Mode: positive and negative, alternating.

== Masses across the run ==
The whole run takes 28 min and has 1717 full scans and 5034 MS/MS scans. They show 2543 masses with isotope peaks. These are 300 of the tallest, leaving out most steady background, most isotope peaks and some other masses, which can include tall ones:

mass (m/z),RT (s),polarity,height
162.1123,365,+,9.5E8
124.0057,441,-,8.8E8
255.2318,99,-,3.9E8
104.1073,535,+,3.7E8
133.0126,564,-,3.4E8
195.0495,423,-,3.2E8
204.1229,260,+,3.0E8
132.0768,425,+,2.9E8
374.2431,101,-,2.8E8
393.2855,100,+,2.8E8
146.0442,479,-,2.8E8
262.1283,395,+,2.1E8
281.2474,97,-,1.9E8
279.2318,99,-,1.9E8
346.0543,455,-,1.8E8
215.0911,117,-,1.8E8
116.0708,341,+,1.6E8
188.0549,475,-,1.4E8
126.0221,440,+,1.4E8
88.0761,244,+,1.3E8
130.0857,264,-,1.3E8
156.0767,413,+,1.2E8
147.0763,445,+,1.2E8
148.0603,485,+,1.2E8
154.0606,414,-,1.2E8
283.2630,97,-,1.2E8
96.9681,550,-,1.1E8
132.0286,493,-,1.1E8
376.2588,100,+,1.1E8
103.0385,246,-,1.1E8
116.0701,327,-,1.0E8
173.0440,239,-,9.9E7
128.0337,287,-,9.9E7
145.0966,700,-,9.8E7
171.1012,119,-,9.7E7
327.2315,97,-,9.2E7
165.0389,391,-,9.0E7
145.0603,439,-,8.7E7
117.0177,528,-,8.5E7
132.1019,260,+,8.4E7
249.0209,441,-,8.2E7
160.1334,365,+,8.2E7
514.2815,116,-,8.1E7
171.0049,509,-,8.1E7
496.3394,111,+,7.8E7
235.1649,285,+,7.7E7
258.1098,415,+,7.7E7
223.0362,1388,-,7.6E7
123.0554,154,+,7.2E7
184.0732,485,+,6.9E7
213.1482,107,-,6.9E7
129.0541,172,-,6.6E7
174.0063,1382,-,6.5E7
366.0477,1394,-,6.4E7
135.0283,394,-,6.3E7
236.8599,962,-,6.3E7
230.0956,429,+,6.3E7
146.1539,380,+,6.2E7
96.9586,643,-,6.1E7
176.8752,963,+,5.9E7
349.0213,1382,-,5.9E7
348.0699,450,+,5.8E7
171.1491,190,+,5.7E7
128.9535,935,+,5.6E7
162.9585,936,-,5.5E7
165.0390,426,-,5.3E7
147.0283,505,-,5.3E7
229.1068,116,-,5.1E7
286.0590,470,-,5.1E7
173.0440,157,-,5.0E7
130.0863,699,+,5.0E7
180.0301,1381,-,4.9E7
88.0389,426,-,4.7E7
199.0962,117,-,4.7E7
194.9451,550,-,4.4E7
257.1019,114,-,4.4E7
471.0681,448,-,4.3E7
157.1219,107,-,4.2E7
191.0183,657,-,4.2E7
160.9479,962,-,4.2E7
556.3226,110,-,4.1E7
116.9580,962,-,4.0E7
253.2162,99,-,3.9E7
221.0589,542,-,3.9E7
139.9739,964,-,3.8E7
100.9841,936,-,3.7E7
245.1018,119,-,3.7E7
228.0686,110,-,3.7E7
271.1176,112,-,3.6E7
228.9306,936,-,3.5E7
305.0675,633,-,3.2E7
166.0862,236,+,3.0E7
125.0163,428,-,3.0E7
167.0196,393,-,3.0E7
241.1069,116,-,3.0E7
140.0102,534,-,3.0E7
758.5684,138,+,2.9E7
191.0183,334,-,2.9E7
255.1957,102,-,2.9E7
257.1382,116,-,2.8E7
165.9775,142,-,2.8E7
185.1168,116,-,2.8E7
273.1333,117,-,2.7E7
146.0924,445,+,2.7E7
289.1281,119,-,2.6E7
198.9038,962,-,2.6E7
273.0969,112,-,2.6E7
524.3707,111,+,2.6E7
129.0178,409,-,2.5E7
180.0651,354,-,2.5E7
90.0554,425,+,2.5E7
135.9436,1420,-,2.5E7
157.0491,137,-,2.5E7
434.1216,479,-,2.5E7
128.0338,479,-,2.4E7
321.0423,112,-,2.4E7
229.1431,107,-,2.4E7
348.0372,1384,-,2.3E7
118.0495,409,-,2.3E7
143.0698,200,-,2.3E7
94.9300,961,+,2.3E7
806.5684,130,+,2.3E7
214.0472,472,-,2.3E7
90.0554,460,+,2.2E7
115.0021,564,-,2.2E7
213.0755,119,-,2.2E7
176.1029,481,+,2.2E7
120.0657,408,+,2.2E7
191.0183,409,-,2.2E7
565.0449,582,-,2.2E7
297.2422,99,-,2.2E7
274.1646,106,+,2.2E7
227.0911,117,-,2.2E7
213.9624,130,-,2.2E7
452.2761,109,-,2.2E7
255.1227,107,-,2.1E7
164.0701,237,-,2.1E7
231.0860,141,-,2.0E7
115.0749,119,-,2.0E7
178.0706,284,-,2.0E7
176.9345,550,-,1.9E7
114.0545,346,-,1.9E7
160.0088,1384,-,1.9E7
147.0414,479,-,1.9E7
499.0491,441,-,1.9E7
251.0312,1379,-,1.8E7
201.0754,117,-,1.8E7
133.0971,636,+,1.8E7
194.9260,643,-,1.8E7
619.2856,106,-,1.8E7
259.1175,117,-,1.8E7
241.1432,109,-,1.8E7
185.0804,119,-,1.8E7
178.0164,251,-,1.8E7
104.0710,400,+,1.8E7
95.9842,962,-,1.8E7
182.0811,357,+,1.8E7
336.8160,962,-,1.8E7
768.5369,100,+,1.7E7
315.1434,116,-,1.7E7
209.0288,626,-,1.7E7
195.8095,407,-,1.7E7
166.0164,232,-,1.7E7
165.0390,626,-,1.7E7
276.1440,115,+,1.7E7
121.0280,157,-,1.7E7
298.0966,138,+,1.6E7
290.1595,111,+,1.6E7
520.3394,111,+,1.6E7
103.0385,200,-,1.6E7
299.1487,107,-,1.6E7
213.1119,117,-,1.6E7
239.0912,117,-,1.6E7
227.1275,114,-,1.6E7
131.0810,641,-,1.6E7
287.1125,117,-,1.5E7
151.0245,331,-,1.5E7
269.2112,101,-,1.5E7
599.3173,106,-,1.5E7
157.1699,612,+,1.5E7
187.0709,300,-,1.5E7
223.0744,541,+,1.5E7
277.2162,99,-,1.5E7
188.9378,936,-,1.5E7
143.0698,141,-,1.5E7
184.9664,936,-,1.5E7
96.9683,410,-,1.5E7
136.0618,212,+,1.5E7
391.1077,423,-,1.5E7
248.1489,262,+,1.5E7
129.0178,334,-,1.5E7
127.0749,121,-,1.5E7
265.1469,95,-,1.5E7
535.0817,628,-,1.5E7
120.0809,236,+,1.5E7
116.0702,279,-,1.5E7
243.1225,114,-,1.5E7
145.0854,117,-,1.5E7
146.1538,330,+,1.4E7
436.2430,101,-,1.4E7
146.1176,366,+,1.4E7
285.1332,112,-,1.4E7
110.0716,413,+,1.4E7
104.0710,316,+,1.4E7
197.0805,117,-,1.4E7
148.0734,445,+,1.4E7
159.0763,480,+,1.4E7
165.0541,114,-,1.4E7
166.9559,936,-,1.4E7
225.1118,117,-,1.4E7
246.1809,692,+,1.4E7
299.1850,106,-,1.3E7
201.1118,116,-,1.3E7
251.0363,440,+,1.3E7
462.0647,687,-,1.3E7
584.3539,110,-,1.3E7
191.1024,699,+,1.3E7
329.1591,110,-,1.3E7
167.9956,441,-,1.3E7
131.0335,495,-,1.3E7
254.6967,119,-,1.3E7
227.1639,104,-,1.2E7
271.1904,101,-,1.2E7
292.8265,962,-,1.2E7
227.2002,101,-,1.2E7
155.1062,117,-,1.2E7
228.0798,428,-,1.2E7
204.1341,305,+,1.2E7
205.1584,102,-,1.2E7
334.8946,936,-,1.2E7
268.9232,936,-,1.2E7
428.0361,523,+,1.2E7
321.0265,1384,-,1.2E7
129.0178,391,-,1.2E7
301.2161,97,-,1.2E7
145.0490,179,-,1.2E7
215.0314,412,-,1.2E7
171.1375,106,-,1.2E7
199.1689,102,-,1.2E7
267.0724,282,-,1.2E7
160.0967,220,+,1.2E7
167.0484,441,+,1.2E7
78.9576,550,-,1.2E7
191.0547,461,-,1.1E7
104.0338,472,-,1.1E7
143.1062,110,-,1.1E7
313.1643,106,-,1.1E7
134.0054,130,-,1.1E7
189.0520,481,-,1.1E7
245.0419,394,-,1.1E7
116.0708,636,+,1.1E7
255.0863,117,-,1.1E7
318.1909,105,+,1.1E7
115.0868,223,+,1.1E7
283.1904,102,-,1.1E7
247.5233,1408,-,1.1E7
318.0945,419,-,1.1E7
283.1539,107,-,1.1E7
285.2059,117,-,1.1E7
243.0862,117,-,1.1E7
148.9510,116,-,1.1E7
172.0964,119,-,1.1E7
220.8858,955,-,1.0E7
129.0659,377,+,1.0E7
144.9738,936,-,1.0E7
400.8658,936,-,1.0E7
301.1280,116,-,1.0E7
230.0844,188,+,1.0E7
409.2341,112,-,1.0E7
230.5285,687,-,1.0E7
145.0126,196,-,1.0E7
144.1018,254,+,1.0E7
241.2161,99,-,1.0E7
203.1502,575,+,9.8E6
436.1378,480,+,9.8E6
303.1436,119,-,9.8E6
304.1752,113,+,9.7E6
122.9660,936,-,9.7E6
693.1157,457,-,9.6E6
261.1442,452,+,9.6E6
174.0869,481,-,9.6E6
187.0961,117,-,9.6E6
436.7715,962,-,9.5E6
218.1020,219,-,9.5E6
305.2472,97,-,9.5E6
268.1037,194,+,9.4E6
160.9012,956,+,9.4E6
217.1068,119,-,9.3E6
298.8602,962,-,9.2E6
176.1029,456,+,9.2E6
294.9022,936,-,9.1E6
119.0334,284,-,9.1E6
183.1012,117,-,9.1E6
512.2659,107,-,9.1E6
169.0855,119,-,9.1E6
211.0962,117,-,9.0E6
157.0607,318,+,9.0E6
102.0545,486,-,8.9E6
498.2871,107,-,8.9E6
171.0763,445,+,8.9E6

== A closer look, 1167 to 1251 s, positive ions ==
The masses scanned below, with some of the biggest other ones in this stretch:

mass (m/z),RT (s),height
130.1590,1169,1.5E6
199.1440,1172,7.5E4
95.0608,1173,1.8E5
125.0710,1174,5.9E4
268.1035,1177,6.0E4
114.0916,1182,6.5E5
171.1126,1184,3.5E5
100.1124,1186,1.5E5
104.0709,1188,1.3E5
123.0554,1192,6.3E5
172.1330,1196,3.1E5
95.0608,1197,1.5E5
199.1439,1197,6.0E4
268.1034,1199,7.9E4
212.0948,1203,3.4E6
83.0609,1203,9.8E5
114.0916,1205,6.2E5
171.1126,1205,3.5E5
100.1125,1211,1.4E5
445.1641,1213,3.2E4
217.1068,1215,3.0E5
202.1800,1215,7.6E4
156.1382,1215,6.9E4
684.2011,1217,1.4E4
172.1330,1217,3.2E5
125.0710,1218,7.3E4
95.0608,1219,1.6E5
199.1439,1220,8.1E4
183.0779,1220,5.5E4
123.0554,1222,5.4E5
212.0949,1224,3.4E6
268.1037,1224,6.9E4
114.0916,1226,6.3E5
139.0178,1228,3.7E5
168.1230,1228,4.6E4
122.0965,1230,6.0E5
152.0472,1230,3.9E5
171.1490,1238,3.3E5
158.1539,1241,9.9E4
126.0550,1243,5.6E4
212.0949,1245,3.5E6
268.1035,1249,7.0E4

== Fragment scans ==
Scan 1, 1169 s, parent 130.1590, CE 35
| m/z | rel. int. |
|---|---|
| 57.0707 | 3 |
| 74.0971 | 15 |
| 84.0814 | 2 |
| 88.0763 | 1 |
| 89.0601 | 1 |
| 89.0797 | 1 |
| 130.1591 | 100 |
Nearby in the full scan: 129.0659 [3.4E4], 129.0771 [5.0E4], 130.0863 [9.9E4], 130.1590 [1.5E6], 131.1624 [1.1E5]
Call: The ion is C8H20N+. Confidence 0.92.
Peak assignments:
- 130.1591: C8H20N+ precursor
- 74.0971: C4H12N+
- 57.0707: C4H9+

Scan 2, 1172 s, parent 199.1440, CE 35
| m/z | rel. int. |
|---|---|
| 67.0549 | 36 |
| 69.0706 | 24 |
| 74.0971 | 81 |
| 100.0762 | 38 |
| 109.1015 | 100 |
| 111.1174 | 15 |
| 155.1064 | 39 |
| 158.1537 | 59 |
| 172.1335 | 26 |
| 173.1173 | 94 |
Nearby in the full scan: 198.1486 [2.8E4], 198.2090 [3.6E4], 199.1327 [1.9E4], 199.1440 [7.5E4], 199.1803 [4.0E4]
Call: The ion is C10H19N2O2+. Confidence 0.96.
Peak assignments:
- 172.1335: C9H18NO2+
- 155.1064: C9H15O2+
- 111.1174: C8H15+
- 109.1015: C8H13+
- 100.0762: C5H10NO+
- 74.0971: C4H12N+
- 69.0706: C5H9+
- 67.0549: C5H7+

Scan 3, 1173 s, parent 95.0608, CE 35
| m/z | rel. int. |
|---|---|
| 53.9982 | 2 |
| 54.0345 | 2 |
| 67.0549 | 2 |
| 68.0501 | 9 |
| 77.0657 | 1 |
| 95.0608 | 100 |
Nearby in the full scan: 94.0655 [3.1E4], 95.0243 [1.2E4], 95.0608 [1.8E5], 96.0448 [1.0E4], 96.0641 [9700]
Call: Ion C5H7N2+, likely [M+H]+ of C5H6N2; structure open. Confidence 0.90.
Peak assignments:
- 95.0608: C5H7N2+ precursor
- 68.0501: C4H6N+
- 54.0345: C3H4N+
Chance of each structure for C5H6N2 [M+H]+:
- Glutaronitrile, N#CCCCC#N 15%
- 2-methylpyrazine, Cc1cnccn1 7%
- none of these 78%

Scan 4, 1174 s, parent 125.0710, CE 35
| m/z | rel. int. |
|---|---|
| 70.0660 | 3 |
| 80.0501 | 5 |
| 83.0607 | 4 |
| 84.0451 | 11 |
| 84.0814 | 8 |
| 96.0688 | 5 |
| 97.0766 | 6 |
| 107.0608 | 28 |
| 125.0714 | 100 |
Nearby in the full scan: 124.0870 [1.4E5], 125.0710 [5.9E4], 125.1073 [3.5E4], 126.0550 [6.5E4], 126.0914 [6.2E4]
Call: The ion is C6H9N2O+. Confidence 0.99.
Peak assignments:
- 125.0714: C6H9N2O+ precursor
- 107.0608: C6H7N2+
- 97.0766: C5H9N2+
- 84.0451: C4H6NO+
- 83.0607: C4H7N2+
- 80.0501: C5H6N+
- 70.0660: C4H8N+

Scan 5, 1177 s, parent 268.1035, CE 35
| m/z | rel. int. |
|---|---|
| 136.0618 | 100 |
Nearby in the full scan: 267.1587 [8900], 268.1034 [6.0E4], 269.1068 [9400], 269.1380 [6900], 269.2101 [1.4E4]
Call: The ion is C10H14N5O4+. Confidence 0.92.
Peak assignments:
- 136.0618: C5H6N5+
Chance of each structure for C10H13N5O4 [M+H]+:
- Adenosine, Nc1ncnc2c1ncn2C1OC(CO)C(O)C1O 27%
- 2-(6-aminopurin-9-yl)-5-methoxyoxolane-3,4-diol, COC1OC(n2cnc3c(N)ncnc32)C(O)C1O 5%
- 2-(hydroxymethyl)-5-(2-imino-1H-purin-9-yl)oxolane-3,4-diol, N=c1nc2c(c[nH]1)ncn2C1OC(CO)C(O)C1O 4%
- Nc1nncc2c1ncn2C1OC(CO)C(O)C1O 3%
- none of these 61%

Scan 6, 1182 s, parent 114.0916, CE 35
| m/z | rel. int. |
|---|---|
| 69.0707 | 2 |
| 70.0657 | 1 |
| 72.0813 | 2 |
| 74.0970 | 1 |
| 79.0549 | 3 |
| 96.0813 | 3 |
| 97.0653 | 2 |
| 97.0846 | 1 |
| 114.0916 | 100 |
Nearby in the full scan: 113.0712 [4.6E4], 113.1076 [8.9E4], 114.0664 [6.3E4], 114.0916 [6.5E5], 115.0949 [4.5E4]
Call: The ion is C6H12NO+. Confidence 1.00.
Peak assignments:
- 114.0916: C6H12NO+ precursor
- 97.0653: C6H9O+
- 96.0813: C6H10N+
- 79.0549: C6H7+
- 72.0813: C4H10N+
- 70.0657: C4H8N+
- 69.0707: C5H9+

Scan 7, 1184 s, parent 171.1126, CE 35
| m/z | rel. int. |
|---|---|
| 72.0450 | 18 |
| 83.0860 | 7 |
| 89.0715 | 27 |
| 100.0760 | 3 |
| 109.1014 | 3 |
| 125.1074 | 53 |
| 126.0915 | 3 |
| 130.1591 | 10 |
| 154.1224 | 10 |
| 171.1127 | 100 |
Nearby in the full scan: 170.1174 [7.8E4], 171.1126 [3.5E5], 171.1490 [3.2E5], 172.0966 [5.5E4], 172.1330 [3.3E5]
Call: The ion is C8H15N2O2+. Confidence 0.99.
Peak assignments:
- 171.1127: C8H15N2O2+ precursor
- 126.0915: C7H12NO+
- 125.1074: C7H13N2+
- 100.0760: C5H10NO+
- 89.0715: C3H9N2O+
- 83.0860: C6H11+
- 72.0450: C3H6NO+
Chance of each structure for C8H14N2O2 [M+H]+:
- 2-methyl-5-propan-2-yl-2,5-dihydropyrazine-3,6-diol, CC1N=C(O)C(C(C)C)N=C1O 10%
- 1,5-diazecane-2,6-dione, O=C1CCCCNC(=O)CCN1 5%
- none of these 85%

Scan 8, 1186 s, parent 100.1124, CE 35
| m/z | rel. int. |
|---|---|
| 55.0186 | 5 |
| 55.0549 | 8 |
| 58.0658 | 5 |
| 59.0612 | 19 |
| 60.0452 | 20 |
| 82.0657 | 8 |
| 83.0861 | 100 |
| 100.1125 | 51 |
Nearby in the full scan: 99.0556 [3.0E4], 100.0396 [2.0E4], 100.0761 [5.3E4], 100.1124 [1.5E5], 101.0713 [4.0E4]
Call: The ion is C6H14N+. Confidence 1.00. Likely class: Organonitrogen compounds.
Peak assignments:
- 100.1125: C6H14N+ precursor
- 83.0861: C6H11+
- 58.0658: C3H8N+
- 55.0549: C4H7+

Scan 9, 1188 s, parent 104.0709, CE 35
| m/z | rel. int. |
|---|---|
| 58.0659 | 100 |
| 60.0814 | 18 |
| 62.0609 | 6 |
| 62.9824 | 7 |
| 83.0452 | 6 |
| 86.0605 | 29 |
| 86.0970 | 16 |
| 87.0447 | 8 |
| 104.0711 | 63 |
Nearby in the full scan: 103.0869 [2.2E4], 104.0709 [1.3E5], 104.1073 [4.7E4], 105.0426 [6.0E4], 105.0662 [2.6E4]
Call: The ion is C4H10NO2+. Confidence 1.00.
Peak assignments:
- 104.0711: C4H10NO2+ precursor
- 87.0447: C4H7O2+
- 86.0605: C4H8NO+
- 62.0609: C2H8NO+
- 60.0814: C3H10N+
- 58.0659: C3H8N+

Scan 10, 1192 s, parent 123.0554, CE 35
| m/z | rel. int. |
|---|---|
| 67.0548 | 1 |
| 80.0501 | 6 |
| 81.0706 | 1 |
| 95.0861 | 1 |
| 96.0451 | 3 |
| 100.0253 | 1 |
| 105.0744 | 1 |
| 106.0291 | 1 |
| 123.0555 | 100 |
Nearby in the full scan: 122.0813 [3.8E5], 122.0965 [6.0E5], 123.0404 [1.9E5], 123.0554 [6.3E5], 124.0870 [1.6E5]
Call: Tentatively Nicotinamide, NC(=O)c1cccnc1 or a related isomer (C6H6N2O, [M+H]+). Confidence 0.61. Likely class: Pyridines and derivatives.
Peak assignments:
- 123.0555: C6H7N2O+ precursor
- 106.0291: C6H4NO+
- 96.0451: C5H6NO+
- 80.0501: C5H6N+
- 67.0548: C5H7+
Chance of each structure for C6H6N2O [M+H]+:
- Nicotinamide, NC(=O)c1cccnc1 44%
- Isonicotinamide, NC(=O)c1ccncc1 5%
- none of these 51%

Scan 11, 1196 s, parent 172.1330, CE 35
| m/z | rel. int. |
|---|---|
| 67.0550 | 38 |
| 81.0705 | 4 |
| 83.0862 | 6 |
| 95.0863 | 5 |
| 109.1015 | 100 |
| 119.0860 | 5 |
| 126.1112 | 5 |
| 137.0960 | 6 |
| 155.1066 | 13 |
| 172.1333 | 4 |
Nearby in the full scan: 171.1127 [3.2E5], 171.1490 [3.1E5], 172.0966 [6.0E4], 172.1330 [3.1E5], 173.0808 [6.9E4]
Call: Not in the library, but it fragments like FA 9:2 offset by +17.0265 = +H3N. 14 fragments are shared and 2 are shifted. Ion formula C9H18NO2+. Reads as ammonia added, most simply the ammonium adduct of the same compound. The link is tentative.
Peak assignments:
- 172.1333: C9H18NO2+ precursor
- 155.1066: C9H15O2+
- 137.0960: C9H13O+
- 119.0860: C9H11+
- 109.1015: C8H13+
- 95.0863: C7H11+
- 83.0862: C6H11+
- 81.0705: C6H9+
- 67.0550: C5H7+

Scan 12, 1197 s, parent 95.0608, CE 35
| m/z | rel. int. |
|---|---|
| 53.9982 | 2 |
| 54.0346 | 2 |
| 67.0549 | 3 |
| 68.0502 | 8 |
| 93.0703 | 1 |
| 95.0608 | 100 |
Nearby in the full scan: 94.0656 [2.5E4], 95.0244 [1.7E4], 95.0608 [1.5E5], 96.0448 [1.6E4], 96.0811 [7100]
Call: Ion C5H7N2+, likely [M+H]+ of C5H6N2; structure open. Confidence 0.90.
Peak assignments:
- 95.0608: C5H7N2+ precursor
- 68.0502: C4H6N+
- 54.0346: C3H4N+
Chance of each structure for C5H6N2 [M+H]+:
- Glutaronitrile, N#CCCCC#N 15%
- 2-methylpyrazine, Cc1cnccn1 7%
- none of these 78%

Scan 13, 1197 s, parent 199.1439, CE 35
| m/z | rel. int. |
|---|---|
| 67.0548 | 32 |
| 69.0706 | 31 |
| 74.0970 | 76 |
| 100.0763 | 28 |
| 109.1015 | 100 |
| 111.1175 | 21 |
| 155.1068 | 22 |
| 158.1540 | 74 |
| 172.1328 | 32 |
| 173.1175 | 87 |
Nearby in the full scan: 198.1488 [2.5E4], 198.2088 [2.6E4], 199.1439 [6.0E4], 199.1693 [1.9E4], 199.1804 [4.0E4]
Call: The ion is C10H19N2O2+. Confidence 0.96.
Peak assignments:
- 172.1328: C9H18NO2+
- 155.1068: C9H15O2+
- 111.1175: C8H15+
- 109.1015: C8H13+
- 100.0763: C5H10NO+
- 74.0970: C4H12N+
- 69.0706: C5H9+
- 67.0548: C5H7+

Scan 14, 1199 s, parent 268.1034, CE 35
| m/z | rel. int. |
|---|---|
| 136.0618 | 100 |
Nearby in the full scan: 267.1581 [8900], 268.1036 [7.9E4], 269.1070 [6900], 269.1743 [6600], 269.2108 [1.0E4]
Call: The ion is C10H14N5O4+. Confidence 0.92.
Peak assignments:
- 136.0618: C5H6N5+
Chance of each structure for C10H13N5O4 [M+H]+:
- Adenosine, Nc1ncnc2c1ncn2C1OC(CO)C(O)C1O 27%
- 2-(6-aminopurin-9-yl)-5-methoxyoxolane-3,4-diol, COC1OC(n2cnc3c(N)ncnc32)C(O)C1O 4%
- 2-(hydroxymethyl)-5-(2-imino-1H-purin-9-yl)oxolane-3,4-diol, N=c1nc2c(c[nH]1)ncn2C1OC(CO)C(O)C1O 3%
- none of these 66%

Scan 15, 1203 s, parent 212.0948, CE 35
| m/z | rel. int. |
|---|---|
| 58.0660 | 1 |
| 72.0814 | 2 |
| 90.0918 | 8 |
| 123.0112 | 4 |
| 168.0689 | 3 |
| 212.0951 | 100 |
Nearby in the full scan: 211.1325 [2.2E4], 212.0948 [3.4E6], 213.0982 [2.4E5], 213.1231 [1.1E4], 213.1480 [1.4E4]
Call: The ion is C7H18NO4S+. Confidence 1.00.
Peak assignments:
- 212.0951: C7H18NO4S+ precursor
- 168.0689: C5H14NO3S+
- 123.0112: C3H7O3S+
- 90.0918: C4H12NO+
- 72.0814: C4H10N+
- 58.0660: C3H8N+

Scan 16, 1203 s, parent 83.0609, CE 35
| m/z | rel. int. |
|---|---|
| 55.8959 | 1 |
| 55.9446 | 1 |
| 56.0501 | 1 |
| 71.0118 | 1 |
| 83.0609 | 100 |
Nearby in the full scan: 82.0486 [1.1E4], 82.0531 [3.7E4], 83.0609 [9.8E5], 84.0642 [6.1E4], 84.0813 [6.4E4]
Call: Best ion formula, uncertain: C4H7N2+.

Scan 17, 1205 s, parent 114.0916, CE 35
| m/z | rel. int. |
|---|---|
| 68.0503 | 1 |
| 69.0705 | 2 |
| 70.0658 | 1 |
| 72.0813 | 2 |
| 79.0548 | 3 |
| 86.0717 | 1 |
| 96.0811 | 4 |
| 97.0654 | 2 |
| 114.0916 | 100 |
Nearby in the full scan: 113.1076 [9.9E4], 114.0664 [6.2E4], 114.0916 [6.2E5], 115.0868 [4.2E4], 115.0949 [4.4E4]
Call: [M+H]+ of C6H11NO, probably Caprolactam, OC1=NCCCCC1. Confidence 0.70.
Peak assignments:
- 114.0916: C6H12NO+ precursor
- 97.0654: C6H9O+
- 96.0811: C6H10N+
- 79.0548: C6H7+
- 72.0813: C4H10N+
- 70.0658: C4H8N+
- 69.0705: C5H9+
- 68.0503: C4H6N+
Chance of each structure for C6H11NO [M+H]+:
- Caprolactam, OC1=NCCCCC1 70%
- none of these 30%

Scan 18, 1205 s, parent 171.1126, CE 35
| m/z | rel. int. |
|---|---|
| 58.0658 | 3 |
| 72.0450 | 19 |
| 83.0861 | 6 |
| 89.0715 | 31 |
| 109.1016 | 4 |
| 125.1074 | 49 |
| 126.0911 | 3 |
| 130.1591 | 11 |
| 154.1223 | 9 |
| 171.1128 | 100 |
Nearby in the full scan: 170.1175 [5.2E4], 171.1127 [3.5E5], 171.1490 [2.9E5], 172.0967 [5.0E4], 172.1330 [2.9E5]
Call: The ion is C8H15N2O2+. Confidence 0.99.
Peak assignments:
- 171.1128: C8H15N2O2+ precursor
- 126.0911: C7H12NO+
- 125.1074: C7H13N2+
- 89.0715: C3H9N2O+
- 83.0861: C6H11+
- 72.0450: C3H6NO+
- 58.0658: C3H8N+
Chance of each structure for C8H14N2O2 [M+H]+:
- 2-methyl-5-propan-2-yl-2,5-dihydropyrazine-3,6-diol, CC1N=C(O)C(C(C)C)N=C1O 10%
- 1,5-diazecane-2,6-dione, O=C1CCCCNC(=O)CCN1 5%
- none of these 85%

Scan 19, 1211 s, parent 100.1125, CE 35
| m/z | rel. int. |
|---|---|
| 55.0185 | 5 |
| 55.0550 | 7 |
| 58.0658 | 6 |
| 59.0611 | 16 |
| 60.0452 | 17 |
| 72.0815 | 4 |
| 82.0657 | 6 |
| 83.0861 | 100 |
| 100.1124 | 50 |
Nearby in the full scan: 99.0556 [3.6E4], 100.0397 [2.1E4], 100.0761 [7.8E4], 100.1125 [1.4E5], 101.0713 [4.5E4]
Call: The ion is C6H14N+. A better scan would help confirm this. Confidence 0.98.
Peak assignments:
- 100.1124: C6H14N+ precursor
- 83.0861: C6H11+
- 72.0815: C4H10N+
- 58.0658: C3H8N+
- 55.0550: C4H7+

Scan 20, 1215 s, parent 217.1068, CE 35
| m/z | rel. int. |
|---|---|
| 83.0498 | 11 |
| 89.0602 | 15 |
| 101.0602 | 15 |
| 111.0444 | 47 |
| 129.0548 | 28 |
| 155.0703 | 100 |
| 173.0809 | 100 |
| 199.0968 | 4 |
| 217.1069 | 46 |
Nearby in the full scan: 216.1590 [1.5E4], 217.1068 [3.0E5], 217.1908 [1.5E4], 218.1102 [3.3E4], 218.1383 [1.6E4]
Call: Tentatively Lactone G (AA-DEG), O=C1CCCCC(=O)OCCOCCO1 (C10H16O5, [M+H]+). Confidence 0.62.
Peak assignments:
- 217.1069: C10H17O5+ precursor
- 199.0968: C10H15O4+
- 173.0809: C8H13O4+
- 155.0703: C8H11O3+
- 129.0548: C6H9O3+
- 111.0444: C6H7O2+
- 101.0602: C5H9O2+
- 89.0602: C4H9O2+
- 83.0498: C5H7O+
Chance of each structure for C10H16O5 [M+H]+:
- Lactone G (AA-DEG), O=C1CCCCC(=O)OCCOCCO1 62%
- none of these 38%

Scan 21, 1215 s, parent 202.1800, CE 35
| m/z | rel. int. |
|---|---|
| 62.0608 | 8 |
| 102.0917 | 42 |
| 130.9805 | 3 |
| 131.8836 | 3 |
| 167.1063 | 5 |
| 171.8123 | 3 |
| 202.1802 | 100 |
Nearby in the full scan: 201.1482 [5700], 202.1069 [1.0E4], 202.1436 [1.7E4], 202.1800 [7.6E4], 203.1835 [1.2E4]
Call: Likely 4-Hydroxy-1-(2-hydroxyethyl)-2,2,6,6-tetramethylpiperidine, CC1(C)CC(O)CC(C)(C)N1CCO or a close isomer (C11H23NO2, [M+H]+). Confidence 0.82.
Peak assignments:
- 202.1802: C11H24NO2+ precursor
- 102.0917: C5H12NO+
- 62.0608: C2H8NO+
Chance of each structure for C11H23NO2 [M+H]+:
- 4-Hydroxy-1-(2-hydroxyethyl)-2,2,6,6-tetramethylpiperidine, CC1(C)CC(O)CC(C)(C)N1CCO 28%
- none of these 72%

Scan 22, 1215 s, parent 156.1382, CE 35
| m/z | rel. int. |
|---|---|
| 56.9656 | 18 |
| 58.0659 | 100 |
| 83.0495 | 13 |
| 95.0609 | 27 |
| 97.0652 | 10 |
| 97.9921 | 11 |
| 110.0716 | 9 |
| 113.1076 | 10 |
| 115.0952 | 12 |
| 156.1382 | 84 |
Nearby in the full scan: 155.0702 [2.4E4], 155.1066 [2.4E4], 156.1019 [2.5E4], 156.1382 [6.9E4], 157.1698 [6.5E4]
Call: Tentatively Triacetonamine, CC1(C)CC(=O)CC(C)(C)N1 (C9H17NO, [M+H]+). Confidence 0.61.
Peak assignments:
- 156.1382: C9H18NO+ precursor
- 97.0652: C6H9O+
- 83.0495: C5H7O+
- 58.0659: C3H8N+
Chance of each structure for C9H17NO [M+H]+:
- Triacetonamine, CC1(C)CC(=O)CC(C)(C)N1 61%
- 6-amino-2,6-dimethylhept-2-en-4-one, CC(C)=CC(=O)CC(C)(C)N 3%
- none of these 36%

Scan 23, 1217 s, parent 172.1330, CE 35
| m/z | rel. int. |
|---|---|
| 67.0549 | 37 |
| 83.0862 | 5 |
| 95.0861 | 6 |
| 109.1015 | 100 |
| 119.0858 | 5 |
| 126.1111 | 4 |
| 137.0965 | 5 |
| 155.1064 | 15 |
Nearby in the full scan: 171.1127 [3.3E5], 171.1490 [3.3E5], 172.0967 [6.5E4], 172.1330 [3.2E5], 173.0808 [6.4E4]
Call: The ion is C9H18NO2+. Confidence 1.00.
Peak assignments:
- 155.1064: C9H15O2+
- 137.0965: C9H13O+
- 119.0858: C9H11+
- 109.1015: C8H13+
- 95.0861: C7H11+
- 83.0862: C6H11+
- 67.0549: C5H7+

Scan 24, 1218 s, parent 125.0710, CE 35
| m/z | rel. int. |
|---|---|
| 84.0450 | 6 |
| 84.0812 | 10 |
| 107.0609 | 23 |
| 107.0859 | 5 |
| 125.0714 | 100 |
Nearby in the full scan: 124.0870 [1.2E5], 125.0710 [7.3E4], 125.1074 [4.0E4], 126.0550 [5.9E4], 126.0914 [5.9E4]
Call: Ion C6H9N2O+, likely [M+H]+ of C6H8N2O; structure open. Confidence 0.77. The spectrum may be mixed.
Peak assignments:
- 125.0714: C6H9N2O+ precursor
- 107.0609: C6H7N2+
- 84.0450: C4H6NO+
Chance of each structure for C6H8N2O [M+H]+:
- 7-methyl-1,4-dihydro-1,4-diazepin-5-one, CC1=CC(=O)NC=CN1 9%
- 4-aminopyridine-3-methanol, Nc1ccncc1CO 6%
- 3-(1H-imidazol-5-yl)prop-2-en-1-ol, OCC=Cc1cnc[nH]1 5%
- none of these 80%

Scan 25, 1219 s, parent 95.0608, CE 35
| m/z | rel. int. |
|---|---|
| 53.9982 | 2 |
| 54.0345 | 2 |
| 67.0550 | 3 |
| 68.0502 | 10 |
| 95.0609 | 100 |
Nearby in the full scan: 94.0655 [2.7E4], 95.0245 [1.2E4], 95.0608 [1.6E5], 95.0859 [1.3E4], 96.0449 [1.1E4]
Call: Ion C5H7N2+, likely [M+H]+ of C5H6N2; structure open. Confidence 0.75.
Peak assignments:
- 95.0609: C5H7N2+ precursor
- 68.0502: C4H6N+
- 54.0345: C3H4N+
Chance of each structure for C5H6N2 [M+H]+:
- 2-methylpyrazine, Cc1cnccn1 9%
- 1-Vinylimidazole, C=Cn1ccnc1 7%
- none of these 84%

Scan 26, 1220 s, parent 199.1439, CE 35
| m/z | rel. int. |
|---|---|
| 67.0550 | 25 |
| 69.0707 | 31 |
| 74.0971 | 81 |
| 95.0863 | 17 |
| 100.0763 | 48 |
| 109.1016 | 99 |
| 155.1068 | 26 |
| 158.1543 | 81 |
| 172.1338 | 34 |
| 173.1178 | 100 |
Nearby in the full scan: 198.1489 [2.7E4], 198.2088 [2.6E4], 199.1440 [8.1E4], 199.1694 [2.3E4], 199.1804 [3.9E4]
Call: The ion is C10H19N2O2+. Confidence 0.96. The spectrum may be mixed.
Peak assignments:
- 172.1338: C9H18NO2+
- 155.1068: C9H15O2+
- 109.1016: C8H13+
- 100.0763: C5H10NO+
- 95.0863: C7H11+
- 74.0971: C4H12N+
- 69.0707: C5H9+
- 67.0550: C5H7+

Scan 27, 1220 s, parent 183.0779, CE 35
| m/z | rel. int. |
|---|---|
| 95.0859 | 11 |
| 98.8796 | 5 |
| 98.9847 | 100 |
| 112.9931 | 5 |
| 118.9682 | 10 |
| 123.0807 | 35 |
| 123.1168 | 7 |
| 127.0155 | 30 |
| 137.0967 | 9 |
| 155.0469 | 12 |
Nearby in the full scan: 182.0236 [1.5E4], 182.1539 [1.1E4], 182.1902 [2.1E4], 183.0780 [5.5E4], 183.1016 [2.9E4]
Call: Tentatively Triethyl phosphate, CCOP(=O)(OCC)OCC (C6H15O4P, [M+H]+). A better scan would help confirm this. Confidence 0.70.
Peak assignments:
- 155.0469: C4H12O4P+
- 127.0155: C2H8O4P+
- 98.9847: H4O4P+
Chance of each structure for C6H15O4P [M+H]+:
- Triethyl phosphate, CCOP(=O)(OCC)OCC 70%
- none of these 30%

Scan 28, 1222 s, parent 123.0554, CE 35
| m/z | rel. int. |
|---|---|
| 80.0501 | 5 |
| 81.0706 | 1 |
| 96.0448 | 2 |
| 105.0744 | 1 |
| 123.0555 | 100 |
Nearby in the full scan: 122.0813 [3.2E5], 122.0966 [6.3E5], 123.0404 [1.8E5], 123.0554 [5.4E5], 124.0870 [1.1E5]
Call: Tentatively Nicotinamide, NC(=O)c1cccnc1 or a related isomer (C6H6N2O, [M+H]+). Confidence 0.62.
Peak assignments:
- 123.0555: C6H7N2O+ precursor
- 96.0448: C5H6NO+
- 80.0501: C5H6N+
Chance of each structure for C6H6N2O [M+H]+:
- Nicotinamide, NC(=O)c1cccnc1 45%
- Isonicotinamide, NC(=O)c1ccncc1 5%
- none of these 50%

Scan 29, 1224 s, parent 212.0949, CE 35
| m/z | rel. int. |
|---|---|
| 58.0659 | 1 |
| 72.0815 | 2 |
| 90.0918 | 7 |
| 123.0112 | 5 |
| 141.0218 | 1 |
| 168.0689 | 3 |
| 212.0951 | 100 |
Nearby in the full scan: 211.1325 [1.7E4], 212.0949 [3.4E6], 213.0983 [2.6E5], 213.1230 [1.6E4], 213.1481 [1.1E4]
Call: The ion is C7H18NO4S+. Confidence 1.00.
Peak assignments:
- 212.0951: C7H18NO4S+ precursor
- 168.0689: C5H14NO3S+
- 141.0218: C3H9O4S+
- 123.0112: C3H7O3S+
- 90.0918: C4H12NO+
- 72.0815: C4H10N+
- 58.0659: C3H8N+

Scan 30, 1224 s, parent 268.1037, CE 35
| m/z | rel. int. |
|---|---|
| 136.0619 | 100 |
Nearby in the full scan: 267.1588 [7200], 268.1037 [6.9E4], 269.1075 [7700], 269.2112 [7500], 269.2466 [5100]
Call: The ion is C10H14N5O4+. Confidence 0.92.
Peak assignments:
- 136.0619: C5H6N5+
Chance of each structure for C10H13N5O4 [M+H]+:
- Adenosine, Nc1ncnc2c1ncn2C1OC(CO)C(O)C1O 27%
- 2-(hydroxymethyl)-5-(2-imino-1H-purin-9-yl)oxolane-3,4-diol, N=c1nc2c(c[nH]1)ncn2C1OC(CO)C(O)C1O 4%
- 2-(6-aminopurin-9-yl)-5-methoxyoxolane-3,4-diol, COC1OC(n2cnc3c(N)ncnc32)C(O)C1O 4%
- none of these 65%

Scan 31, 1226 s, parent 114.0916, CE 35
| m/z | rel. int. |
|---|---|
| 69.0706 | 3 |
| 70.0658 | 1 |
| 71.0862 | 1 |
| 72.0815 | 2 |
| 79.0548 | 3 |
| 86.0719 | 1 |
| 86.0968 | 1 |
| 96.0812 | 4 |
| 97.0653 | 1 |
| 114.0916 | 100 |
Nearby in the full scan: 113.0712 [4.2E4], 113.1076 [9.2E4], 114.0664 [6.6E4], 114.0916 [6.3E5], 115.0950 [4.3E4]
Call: Ion C6H12NO+, likely [M+H]+ of C6H11NO; structure open. Confidence 0.78.
Peak assignments:
- 114.0916: C6H12NO+ precursor
- 97.0653: C6H9O+
- 96.0812: C6H10N+
- 86.0968: C5H12N+
- 79.0548: C6H7+
- 72.0815: C4H10N+
- 71.0862: C5H11+
- 70.0658: C4H8N+
- 69.0706: C5H9+
Chance of each structure for C6H11NO [M+H]+:
- Caprolactam, OC1=NCCCCC1 26%
- 3-iminohexan-2-one, CCCC(=N)C(C)=O 11%
- 1-imino-4-methylpentan-2-one, CC(C)CC(=O)C=N 3%
- none of these 60%

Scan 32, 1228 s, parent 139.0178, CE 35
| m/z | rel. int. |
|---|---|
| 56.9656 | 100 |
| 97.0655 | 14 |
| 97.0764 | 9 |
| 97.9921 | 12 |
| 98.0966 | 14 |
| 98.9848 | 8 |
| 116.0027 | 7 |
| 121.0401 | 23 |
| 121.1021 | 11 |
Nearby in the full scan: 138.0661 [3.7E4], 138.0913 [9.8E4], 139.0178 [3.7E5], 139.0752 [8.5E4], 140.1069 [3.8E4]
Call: Reads as calcium adduct ion (CaC4H7N2O+). Confidence 0.92.

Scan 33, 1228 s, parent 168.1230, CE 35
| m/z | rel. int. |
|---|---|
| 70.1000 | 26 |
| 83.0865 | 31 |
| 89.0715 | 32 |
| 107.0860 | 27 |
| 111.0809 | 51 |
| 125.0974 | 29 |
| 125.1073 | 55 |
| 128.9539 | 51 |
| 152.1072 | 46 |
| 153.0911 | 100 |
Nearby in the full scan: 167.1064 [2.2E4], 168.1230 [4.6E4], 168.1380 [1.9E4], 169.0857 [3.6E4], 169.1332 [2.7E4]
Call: By mass alone: 89.0715 C3H9N2O+. The spectrum may be mixed.

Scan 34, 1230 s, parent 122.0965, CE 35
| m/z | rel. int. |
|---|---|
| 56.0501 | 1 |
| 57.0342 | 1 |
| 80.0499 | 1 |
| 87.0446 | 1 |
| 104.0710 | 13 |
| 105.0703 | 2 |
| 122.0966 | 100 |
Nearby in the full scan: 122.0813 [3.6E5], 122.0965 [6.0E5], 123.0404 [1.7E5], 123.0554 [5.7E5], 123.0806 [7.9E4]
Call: The ion is C8H12N+.

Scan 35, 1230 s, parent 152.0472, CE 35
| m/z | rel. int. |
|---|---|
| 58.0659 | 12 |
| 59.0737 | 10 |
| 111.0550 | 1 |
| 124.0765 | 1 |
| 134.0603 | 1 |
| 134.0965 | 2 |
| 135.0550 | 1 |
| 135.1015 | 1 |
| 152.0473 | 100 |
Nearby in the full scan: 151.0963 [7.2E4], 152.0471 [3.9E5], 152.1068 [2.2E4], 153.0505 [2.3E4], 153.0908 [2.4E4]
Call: Tentatively Caprolactam, OC1=NCCCCC1 (C6H11NO, [M+K]+). This ion alone may not settle the call. Confidence 0.67.
Peak assignments:
- 152.0473: C6H11KNO+ precursor
- 58.0659: C3H8N+

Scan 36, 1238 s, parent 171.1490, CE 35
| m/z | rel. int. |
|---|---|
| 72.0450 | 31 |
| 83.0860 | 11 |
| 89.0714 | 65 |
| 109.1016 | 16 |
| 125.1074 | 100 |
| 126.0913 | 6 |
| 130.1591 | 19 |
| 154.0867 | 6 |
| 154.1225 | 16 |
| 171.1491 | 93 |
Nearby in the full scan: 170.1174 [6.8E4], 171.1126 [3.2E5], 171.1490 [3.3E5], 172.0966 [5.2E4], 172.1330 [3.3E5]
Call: Ion C9H19N2O+, likely [M+H]+ of C9H18N2O; structure open. Confidence 0.86. The spectrum may be mixed.
Peak assignments:
- 171.1491: C9H19N2O+ precursor
- 154.1225: C9H16NO+
- 126.0913: C7H12NO+
- 125.1074: C7H13N2+
- 109.1016: C8H13+
- 89.0714: C3H9N2O+
- 83.0860: C6H11+
- 72.0450: C3H6NO+

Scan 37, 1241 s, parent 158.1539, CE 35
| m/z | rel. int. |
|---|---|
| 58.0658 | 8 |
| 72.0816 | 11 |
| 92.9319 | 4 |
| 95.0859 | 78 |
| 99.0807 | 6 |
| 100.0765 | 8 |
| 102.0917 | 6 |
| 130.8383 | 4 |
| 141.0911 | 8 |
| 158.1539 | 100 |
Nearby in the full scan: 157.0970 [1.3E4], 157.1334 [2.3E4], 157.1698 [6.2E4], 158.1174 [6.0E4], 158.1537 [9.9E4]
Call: Ion C9H20NO+, likely [M+H]+ of C9H19NO; structure open. Confidence 0.72.
Peak assignments:
- 158.1539: C9H20NO+ precursor
- 102.0917: C5H12NO+
- 100.0765: C5H10NO+
- 99.0807: C6H11O+
- 95.0859: C7H11+
- 72.0816: C4H10N+
- 58.0658: C3H8N+

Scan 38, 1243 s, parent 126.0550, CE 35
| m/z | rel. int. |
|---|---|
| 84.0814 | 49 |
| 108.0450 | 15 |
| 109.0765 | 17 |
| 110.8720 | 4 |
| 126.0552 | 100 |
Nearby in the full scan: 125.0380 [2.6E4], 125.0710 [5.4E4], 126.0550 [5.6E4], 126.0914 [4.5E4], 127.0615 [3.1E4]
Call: Ion C6H8NO2+, likely [M+H]+ of C6H7NO2; structure open. The spectrum may be mixed.

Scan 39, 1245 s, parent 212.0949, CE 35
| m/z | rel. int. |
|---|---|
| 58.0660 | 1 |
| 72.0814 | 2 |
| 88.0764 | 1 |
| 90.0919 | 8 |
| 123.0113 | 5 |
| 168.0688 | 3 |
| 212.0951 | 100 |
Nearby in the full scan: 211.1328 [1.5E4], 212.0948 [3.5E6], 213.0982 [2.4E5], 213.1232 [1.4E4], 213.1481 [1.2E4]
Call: The ion is C7H18NO4S+. Confidence 1.00.
Peak assignments:
- 212.0951: C7H18NO4S+ precursor
- 168.0688: C5H14NO3S+
- 123.0113: C3H7O3S+
- 90.0919: C4H12NO+
- 88.0764: C4H10NO+
- 72.0814: C4H10N+
- 58.0660: C3H8N+

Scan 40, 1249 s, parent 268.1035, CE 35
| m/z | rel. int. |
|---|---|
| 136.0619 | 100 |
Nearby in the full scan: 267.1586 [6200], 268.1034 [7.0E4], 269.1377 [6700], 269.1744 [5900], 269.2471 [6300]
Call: Ion C10H14N5O4+, likely [M+H]+ of C10H13N5O4; structure open. Confidence 0.70.
Peak assignments:
- 136.0619: C5H6N5+
Chance of each structure for C10H13N5O4 [M+H]+:
- Adenosine, Nc1ncnc2c1ncn2C1OC(CO)C(O)C1O 15%
- 2-(hydroxymethyl)-5-(2-imino-1H-purin-9-yl)oxolane-3,4-diol, N=c1nc2c(c[nH]1)ncn2C1OC(CO)C(O)C1O 5%
- Nc1nncc2c1ncn2C1OC(CO)C(O)C1O 4%
- none of these 76%

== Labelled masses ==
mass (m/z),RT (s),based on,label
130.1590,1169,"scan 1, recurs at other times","C8H20N+ (perhaps background, or a peak's tail)"
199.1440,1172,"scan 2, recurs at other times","C10H19N2O2+ (perhaps background, or a peak's tail)"
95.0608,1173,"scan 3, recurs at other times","probably C5H6N2 [M+H]+ (perhaps background, or a peak's tail)"
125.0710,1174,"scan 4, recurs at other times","C6H9N2O+ (perhaps background, or a peak's tail)"
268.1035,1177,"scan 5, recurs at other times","C10H14N5O4+ (perhaps background, or a peak's tail)"
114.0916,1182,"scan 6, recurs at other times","C6H12NO+ (perhaps background, or a peak's tail)"
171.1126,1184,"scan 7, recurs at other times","C8H15N2O2+ (perhaps background, or a peak's tail)"
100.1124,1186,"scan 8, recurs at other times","C6H14N+ (perhaps background, or a peak's tail)"
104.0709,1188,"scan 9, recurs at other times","C4H10NO2+ (perhaps background, or a peak's tail)"
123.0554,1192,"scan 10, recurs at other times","tentatively Nicotinamide or an isomer, C6H6N2O [M+H]+ (perhaps background, or a peak's tail)"
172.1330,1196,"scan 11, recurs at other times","C9H18NO2+ (perhaps background, or a peak's tail)"
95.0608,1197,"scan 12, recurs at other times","probably C5H6N2 [M+H]+ (perhaps background, or a peak's tail)"
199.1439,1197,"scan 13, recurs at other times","C10H19N2O2+ (perhaps background, or a peak's tail)"
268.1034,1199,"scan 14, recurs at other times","C10H14N5O4+ (perhaps background, or a peak's tail)"
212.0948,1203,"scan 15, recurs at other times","C7H18NO4S+ (perhaps background, or a peak's tail)"
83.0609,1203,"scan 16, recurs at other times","tentatively C4H7N2+ (perhaps background, or a peak's tail)"
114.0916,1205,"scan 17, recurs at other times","likely Caprolactam, C6H11NO [M+H]+, usually a lab contaminant (perhaps background, or a peak's tail)"
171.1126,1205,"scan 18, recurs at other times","C8H15N2O2+ (perhaps background, or a peak's tail)"
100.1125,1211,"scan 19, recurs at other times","probably C6H14N+ (perhaps background, or a peak's tail)"
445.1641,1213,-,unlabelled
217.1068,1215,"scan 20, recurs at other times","tentatively Lactone G (AA-DEG), C10H16O5 [M+H]+, usually a lab contaminant (perhaps background, or a peak's tail)"
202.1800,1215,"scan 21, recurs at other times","likely 4-Hydroxy-1-(2-hydroxyethyl)-2,2,6,6-tetramethylpiperidine or an isomer, C11H23NO2 [M+H]+, usually a lab contaminant (perhaps background, or a peak's tail)"
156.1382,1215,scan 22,"tentatively Triacetonamine, C9H17NO [M+H]+, usually a lab contaminant"
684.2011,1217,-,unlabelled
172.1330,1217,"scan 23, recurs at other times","C9H18NO2+ (perhaps background, or a peak's tail)"
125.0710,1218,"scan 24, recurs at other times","probably C6H8N2O [M+H]+ (the spectrum may be mixed) (perhaps background, or a peak's tail)"
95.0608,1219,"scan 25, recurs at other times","probably C5H6N2 [M+H]+ (perhaps background, or a peak's tail)"
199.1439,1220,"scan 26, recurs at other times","C10H19N2O2+ (the spectrum may be mixed) (perhaps background, or a peak's tail)"
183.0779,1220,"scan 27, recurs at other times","tentatively Triethyl phosphate, C6H15O4P [M+H]+, usually a lab contaminant (perhaps background, or a peak's tail)"
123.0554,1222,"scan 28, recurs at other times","tentatively Nicotinamide or an isomer, C6H6N2O [M+H]+ (perhaps background, or a peak's tail)"
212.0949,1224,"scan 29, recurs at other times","C7H18NO4S+ (perhaps background, or a peak's tail)"
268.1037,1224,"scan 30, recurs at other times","C10H14N5O4+ (perhaps background, or a peak's tail)"
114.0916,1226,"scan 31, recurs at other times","probably C6H11NO [M+H]+ (perhaps background, or a peak's tail)"
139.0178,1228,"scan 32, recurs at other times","probably a calcium adduct ion (perhaps background, or a peak's tail)"
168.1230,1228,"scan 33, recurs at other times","unlabelled (perhaps background, or a peak's tail)"
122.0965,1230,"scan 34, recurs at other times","probably C8H12N+ (perhaps background, or a peak's tail)"
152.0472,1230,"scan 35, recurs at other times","tentatively Caprolactam, C6H11NO [M+K]+, usually a lab contaminant (perhaps background, or a peak's tail)"
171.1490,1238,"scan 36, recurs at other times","probably C9H18N2O [M+H]+ (the spectrum may be mixed) (perhaps background, or a peak's tail)"
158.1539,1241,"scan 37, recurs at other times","probably C9H19NO [M+H]+ (perhaps background, or a peak's tail)"
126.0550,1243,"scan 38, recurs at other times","probably C6H7NO2 [M+H]+ (the spectrum may be mixed) (perhaps background, or a peak's tail)"
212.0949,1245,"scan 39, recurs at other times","C7H18NO4S+ (perhaps background, or a peak's tail)"
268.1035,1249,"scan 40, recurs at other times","probably C10H13N5O4 [M+H]+ (perhaps background, or a peak's tail)"